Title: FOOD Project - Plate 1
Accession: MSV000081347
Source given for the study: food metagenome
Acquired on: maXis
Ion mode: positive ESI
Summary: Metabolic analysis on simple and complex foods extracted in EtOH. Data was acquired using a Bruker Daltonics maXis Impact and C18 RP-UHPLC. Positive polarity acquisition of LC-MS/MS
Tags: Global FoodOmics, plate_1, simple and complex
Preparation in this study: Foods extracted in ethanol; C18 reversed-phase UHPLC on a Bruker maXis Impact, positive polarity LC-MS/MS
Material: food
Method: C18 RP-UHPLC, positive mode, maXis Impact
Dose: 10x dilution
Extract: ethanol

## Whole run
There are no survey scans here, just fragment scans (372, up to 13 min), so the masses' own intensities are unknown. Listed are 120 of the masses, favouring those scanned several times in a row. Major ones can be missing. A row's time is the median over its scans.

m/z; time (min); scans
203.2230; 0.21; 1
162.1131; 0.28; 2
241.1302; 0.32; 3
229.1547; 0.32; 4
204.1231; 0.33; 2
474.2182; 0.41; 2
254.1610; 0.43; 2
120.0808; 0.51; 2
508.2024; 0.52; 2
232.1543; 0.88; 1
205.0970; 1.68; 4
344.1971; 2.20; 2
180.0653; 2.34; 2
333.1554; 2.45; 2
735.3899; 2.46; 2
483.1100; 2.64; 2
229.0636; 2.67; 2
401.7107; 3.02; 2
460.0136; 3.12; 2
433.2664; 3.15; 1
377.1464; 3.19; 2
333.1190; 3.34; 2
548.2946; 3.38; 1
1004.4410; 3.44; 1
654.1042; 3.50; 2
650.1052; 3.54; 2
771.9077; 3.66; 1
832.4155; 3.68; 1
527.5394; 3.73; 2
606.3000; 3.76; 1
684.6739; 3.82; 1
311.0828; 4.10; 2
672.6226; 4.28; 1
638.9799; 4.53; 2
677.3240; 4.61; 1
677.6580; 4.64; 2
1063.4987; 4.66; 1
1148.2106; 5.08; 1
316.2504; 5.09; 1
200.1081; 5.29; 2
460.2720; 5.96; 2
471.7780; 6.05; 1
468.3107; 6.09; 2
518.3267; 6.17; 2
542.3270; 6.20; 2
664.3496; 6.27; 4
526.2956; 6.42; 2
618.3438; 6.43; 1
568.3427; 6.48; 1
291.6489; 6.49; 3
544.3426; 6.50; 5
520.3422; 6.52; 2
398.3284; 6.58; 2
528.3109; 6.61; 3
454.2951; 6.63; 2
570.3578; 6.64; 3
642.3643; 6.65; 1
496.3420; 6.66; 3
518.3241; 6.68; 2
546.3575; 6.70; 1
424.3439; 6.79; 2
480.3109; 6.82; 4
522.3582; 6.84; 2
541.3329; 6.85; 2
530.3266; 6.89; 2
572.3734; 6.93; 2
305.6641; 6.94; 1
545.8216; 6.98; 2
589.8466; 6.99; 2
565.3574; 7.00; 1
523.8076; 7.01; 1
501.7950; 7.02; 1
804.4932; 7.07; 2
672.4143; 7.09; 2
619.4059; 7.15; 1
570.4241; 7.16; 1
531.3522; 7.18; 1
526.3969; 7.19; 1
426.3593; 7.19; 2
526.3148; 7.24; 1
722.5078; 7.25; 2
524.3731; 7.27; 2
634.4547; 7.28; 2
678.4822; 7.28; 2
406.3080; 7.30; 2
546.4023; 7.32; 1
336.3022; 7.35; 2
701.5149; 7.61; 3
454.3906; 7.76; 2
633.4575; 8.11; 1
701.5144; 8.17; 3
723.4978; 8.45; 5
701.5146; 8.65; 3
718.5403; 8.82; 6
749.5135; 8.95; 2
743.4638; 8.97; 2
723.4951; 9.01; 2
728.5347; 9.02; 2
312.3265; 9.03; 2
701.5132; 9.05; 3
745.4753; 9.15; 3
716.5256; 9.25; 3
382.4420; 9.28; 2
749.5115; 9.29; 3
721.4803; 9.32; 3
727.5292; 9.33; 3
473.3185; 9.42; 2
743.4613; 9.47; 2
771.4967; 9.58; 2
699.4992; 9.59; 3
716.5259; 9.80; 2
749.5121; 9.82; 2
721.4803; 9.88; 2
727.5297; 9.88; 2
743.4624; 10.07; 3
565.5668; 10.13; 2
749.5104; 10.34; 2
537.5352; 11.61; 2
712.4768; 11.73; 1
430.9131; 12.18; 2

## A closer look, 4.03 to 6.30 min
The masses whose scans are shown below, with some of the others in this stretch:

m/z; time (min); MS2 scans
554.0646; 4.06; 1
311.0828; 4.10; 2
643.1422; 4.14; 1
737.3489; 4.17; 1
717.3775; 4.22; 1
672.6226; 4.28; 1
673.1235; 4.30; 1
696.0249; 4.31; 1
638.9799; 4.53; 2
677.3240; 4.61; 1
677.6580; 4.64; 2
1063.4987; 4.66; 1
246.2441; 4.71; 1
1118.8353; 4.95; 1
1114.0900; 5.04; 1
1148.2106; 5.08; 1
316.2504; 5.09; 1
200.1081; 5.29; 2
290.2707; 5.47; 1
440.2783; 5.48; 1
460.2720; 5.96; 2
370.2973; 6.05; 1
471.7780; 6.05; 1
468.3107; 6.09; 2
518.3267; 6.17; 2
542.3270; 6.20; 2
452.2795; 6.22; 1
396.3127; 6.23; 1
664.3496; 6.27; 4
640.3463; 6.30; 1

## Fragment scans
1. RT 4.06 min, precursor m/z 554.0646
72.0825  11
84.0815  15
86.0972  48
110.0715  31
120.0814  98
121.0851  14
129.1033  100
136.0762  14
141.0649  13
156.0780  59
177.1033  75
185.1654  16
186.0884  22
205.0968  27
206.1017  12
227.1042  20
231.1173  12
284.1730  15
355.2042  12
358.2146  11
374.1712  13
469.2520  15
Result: By mass alone: 129.1033 C6H13N2O+, 120.0814 C8H10N+, 110.0715 C5H8N3+, 86.0972 C5H12N+, 84.0815 C5H10N+. Possible markers: 120.0814 (phenylalanine immonium), 110.0715 (histidine immonium), 86.0972 (leucine or isoleucine immonium).

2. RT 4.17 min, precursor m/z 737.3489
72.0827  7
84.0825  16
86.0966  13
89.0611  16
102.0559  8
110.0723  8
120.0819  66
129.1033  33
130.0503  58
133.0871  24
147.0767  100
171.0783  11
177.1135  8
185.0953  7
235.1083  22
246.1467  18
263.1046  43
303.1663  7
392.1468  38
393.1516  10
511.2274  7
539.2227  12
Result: By mass alone: 147.0767 C5H11N2O3+, 133.0871 C6H13O3+, 130.0503 C5H8NO3+, 129.1033 C6H13N2O+, 120.0819 C8H10N+, 102.0559 C4H8NO2+, 89.0611 C4H9O2+, 86.0966 C5H12N+. Possible markers: 133.0871 (polyethylene glycol unit), 120.0819 (phenylalanine immonium), 89.0611 (polyethylene glycol unit).

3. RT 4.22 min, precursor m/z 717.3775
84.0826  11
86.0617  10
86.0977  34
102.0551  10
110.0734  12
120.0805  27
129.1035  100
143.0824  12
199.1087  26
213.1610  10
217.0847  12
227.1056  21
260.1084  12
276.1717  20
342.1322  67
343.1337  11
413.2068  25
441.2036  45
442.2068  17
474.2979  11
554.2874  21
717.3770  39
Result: By mass alone: 143.0824 C6H11N2O2+, 129.1035 C6H13N2O+, 102.0551 C4H8NO2+, 86.0977 C5H12N+. Possible markers: 86.0977 (leucine or isoleucine immonium).

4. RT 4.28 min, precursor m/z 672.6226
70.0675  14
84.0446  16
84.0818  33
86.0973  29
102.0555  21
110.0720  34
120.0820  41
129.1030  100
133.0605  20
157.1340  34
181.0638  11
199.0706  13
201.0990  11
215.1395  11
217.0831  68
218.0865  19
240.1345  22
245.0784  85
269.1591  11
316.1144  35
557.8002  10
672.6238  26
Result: By mass alone: 120.0820 C8H10N+, 102.0555 C4H8NO2+, 86.0973 C5H12N+, 84.0818 C5H10N+, 84.0446 C4H6NO+. Possible markers: 120.0820 (phenylalanine immonium), 86.0973 (leucine or isoleucine immonium), 84.0818 (lysine or pipecolate immonium).

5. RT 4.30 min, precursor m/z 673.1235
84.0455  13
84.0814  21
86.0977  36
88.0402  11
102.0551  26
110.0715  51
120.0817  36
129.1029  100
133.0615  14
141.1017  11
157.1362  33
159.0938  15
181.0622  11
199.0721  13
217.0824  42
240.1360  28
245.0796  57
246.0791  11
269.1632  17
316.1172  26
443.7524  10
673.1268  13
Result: By mass alone: 120.0817 C8H10N+, 110.0715 C5H8N3+, 102.0551 C4H8NO2+, 88.0402 C3H6NO2+, 86.0977 C5H12N+, 84.0814 C5H10N+, 84.0455 C4H6NO+. Possible markers: 120.0817 (phenylalanine immonium), 110.0715 (histidine immonium), 86.0977 (leucine or isoleucine immonium).

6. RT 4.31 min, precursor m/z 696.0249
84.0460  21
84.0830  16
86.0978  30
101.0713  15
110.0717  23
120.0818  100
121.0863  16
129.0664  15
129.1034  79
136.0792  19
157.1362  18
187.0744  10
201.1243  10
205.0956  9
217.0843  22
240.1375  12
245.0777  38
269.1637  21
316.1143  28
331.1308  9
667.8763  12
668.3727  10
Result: By mass alone: 129.1034 C6H13N2O+, 129.0664 C5H9N2O2+, 120.0818 C8H10N+, 110.0717 C5H8N3+, 101.0713 C4H9N2O+, 86.0978 C5H12N+. Possible markers: 120.0818 (phenylalanine immonium), 110.0717 (histidine immonium), 86.0978 (leucine or isoleucine immonium).

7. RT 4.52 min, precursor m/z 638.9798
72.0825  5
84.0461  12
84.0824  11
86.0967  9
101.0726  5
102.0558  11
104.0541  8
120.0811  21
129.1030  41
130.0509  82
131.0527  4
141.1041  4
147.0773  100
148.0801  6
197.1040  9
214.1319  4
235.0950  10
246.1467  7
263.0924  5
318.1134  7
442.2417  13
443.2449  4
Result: By mass alone: 147.0773 C5H11N2O3+, 130.0509 C5H8NO3+, 120.0811 C8H10N+, 102.0558 C4H8NO2+, 86.0967 C5H12N+. Possible markers: 120.0811 (phenylalanine immonium).

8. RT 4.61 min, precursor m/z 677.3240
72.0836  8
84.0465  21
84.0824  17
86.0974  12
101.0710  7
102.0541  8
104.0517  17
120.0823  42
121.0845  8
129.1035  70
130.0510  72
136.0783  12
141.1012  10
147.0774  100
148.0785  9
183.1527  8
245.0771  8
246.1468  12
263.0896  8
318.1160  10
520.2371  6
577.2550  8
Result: By mass alone: 130.0510 C5H8NO3+, 129.1035 C6H13N2O+, 120.0823 C8H10N+, 101.0710 C4H9N2O+, 86.0974 C5H12N+. Possible markers: 120.0823 (phenylalanine immonium).

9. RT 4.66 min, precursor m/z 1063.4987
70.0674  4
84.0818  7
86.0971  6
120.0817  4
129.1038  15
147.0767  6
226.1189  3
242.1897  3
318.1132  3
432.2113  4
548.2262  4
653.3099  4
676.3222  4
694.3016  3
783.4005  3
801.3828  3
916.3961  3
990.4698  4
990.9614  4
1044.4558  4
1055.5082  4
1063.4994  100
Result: By mass alone: 147.0767 C5H11N2O3+, 129.1038 C6H13N2O+, 120.0817 C8H10N+, 86.0971 C5H12N+, 84.0818 C5H10N+. Possible markers: 120.0817 (phenylalanine immonium), 86.0971 (leucine or isoleucine immonium), 84.0818 (lysine or pipecolate immonium).

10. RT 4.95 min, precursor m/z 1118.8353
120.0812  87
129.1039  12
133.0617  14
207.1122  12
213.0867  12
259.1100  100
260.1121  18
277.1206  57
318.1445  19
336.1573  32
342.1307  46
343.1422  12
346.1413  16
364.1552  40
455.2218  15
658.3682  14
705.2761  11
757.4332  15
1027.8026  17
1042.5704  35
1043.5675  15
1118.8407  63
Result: By mass alone: 129.1039 C6H13N2O+, 120.0812 C8H10N+. Possible markers: 120.0812 (phenylalanine immonium).

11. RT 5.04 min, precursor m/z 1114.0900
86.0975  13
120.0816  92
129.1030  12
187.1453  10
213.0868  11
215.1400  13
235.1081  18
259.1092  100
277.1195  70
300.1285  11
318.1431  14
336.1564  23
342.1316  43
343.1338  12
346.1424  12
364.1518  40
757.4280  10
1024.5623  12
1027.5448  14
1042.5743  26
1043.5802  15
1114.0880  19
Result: By mass alone: 120.0816 C8H10N+, 86.0975 C5H12N+. Possible markers: 120.0816 (phenylalanine immonium).

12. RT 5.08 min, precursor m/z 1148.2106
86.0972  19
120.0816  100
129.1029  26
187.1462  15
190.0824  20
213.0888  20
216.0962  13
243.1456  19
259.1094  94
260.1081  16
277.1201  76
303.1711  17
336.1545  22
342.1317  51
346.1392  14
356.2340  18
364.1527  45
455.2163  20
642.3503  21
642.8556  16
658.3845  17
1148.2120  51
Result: By mass alone: 120.0816 C8H10N+, 86.0972 C5H12N+. Possible markers: 120.0816 (phenylalanine immonium), 86.0972 (leucine or isoleucine immonium).

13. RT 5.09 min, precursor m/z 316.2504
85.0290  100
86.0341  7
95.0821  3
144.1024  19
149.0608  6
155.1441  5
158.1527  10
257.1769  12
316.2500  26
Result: C17H33NO4, seen as [M+H]+: CAR 10:0. Branching and the place of the chain on the backbone are not determined.
Peaks:
- m/z 85.0290 C4H5O2+
- m/z 144.1024 C7H14NO2+
- m/z 155.1441 C10H19O+
- m/z 257.1769 C14H25O4+
- m/z 316.2500 C17H34NO4+ (precursor)

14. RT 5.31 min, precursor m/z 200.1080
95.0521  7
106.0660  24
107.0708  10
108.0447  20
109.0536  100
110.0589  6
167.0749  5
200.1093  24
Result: Likely formula C13H13NO ([M+H]+, ion C13H14NO+). (p = 1.00). Likely class: Benzene and substituted derivatives.
Peaks:
- m/z 106.0660 C7H8N+
- m/z 108.0447 C6H6NO+
- m/z 109.0536 C6H7NO+•
- m/z 200.1093 C13H14NO+ (precursor)

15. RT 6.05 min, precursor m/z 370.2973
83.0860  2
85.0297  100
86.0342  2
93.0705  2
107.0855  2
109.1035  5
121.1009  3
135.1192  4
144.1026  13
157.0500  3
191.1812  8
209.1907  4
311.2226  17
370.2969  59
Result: Fragments are those of a acylcarnitine. Mass fits CAR 14:1, C21H39NO4, as [M+H]+.
Peaks:
- m/z 85.0297 C4H5O2+
- m/z 144.1026 C7H14NO2+
- m/z 191.1812 C14H23+
- m/z 311.2226 C18H31O4+
- m/z 370.2969 C21H40NO4+ (precursor)

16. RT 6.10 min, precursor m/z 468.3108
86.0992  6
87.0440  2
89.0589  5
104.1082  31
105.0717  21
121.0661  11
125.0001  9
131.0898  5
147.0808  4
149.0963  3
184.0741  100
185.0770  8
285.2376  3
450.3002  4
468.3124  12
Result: Lipid: LPC 14:0 (C22H46NO7P, [M+H]+).
Peaks:
- m/z 104.1082 C5H14NO+
- m/z 121.0661 C8H9O+
- m/z 125.0001 C2H6O4P+
- m/z 184.0741 C5H15NO4P+
- m/z 450.3002 C22H45NO6P+
- m/z 468.3124 C22H47NO7P+ (precursor)

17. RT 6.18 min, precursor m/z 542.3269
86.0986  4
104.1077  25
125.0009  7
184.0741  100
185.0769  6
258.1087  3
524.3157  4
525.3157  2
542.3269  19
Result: LPC 20:5, C28H48NO7P, [M+H]+; lysophosphatidylcholine by its class-specific fragments.
Peaks:
- m/z 104.1077 C5H14NO+
- m/z 125.0009 C2H6O4P+
- m/z 184.0741 C5H15NO4P+
- m/z 542.3269 C28H49NO7P+ (precursor)

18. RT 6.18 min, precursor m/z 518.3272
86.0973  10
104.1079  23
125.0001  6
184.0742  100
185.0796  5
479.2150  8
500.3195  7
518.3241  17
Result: Lipid: LPC 18:3 (C26H48NO7P, [M+H]+).
Peaks:
- m/z 86.0973 C5H12N+
- m/z 104.1079 C5H14NO+
- m/z 125.0001 C2H6O4P+
- m/z 184.0742 C5H15NO4P+
- m/z 500.3195 C26H47NO6P+
- m/z 518.3241 C26H49NO7P+ (precursor)

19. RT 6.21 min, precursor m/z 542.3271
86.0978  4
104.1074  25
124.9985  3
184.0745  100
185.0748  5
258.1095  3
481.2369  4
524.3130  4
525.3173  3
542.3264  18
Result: Lipid: LPC 20:5 (C28H48NO7P, [M+H]+).
Peaks:
- m/z 86.0978 C5H12N+
- m/z 104.1074 C5H14NO+
- m/z 184.0745 C5H15NO4P+
- m/z 542.3264 C28H49NO7P+ (precursor)

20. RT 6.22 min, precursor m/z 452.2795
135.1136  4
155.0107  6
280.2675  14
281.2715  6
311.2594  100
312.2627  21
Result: LPE 16:1, C21H42NO7P, [M+H]+; lysophosphatidylethanolamine by its class-specific fragments.
Peaks:
- m/z 155.0107 C3H8O5P+
- m/z 311.2594 C19H35O3+

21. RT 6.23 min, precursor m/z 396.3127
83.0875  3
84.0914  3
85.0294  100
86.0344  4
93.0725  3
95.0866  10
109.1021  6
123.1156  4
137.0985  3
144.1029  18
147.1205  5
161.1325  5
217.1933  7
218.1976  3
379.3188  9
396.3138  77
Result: Composition C23H42NO4+; not identified further. (p = 1.00). Likely class: Fatty Acyls.
Peaks:
- m/z 85.0294 C4H5O2+
- m/z 95.0866 C7H11+
- m/z 109.1021 C8H13+
- m/z 144.1029 C7H14NO2+
- m/z 161.1325 C12H17+
- m/z 396.3138 C23H42NO4+ (precursor)

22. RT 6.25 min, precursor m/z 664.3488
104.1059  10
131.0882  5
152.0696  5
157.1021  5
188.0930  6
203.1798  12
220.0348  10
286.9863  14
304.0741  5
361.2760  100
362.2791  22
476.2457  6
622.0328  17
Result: Composition C31H55NO12P+; not identified further. (p = 0.90).
Peaks:
- m/z 157.1021 C12H13+
- m/z 188.0930 C8H14NO4+
- m/z 203.1798 C15H23+
- m/z 304.0741 C15H15NO4P+
- m/z 361.2760 C23H37O3+
- m/z 476.2457 C22H39NO8P+

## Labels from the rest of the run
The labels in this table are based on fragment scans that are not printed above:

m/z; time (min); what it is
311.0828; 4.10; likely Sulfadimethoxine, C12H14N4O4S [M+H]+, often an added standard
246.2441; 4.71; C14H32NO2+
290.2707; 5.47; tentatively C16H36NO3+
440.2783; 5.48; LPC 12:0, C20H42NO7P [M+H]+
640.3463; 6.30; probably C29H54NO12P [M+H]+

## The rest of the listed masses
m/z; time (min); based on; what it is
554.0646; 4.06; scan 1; unknown
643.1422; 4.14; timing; probably [2M+Na]+ of the molecule that gives 311.0828 (likely Sulfadimethoxine), often an added standard
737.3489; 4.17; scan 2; unknown
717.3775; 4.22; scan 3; unknown
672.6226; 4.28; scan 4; unknown
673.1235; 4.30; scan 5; unknown
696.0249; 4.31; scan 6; unknown
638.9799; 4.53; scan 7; unknown
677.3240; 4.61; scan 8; unknown
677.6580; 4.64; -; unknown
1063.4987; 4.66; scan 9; unknown
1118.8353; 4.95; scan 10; unknown
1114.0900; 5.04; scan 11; unknown
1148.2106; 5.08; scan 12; unknown
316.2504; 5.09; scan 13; putatively CAR 10:0, C17H33NO4 [M+H]+
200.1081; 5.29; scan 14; probably C13H13NO [M+H]+
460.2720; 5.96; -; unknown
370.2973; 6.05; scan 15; CAR 14:1, C21H39NO4 [M+H]+
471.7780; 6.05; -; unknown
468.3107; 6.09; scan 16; LPC 14:0, C22H46NO7P [M+H]+
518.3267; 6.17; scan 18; LPC 18:3, C26H48NO7P [M+H]+
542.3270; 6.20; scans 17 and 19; LPC 20:5, C28H48NO7P [M+H]+
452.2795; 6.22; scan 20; LPE 16:1, C21H42NO7P [M+H]+
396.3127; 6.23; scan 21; C23H42NO4+
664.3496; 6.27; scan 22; C31H55NO12P+

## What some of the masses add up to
- At 4.10 min, 2 masses probably come from one molecule, likely Sulfadimethoxine (C12H14N4O4S), often an added standard: 311.0828 [M+H]+ and 643.1422 [2M+Na]+.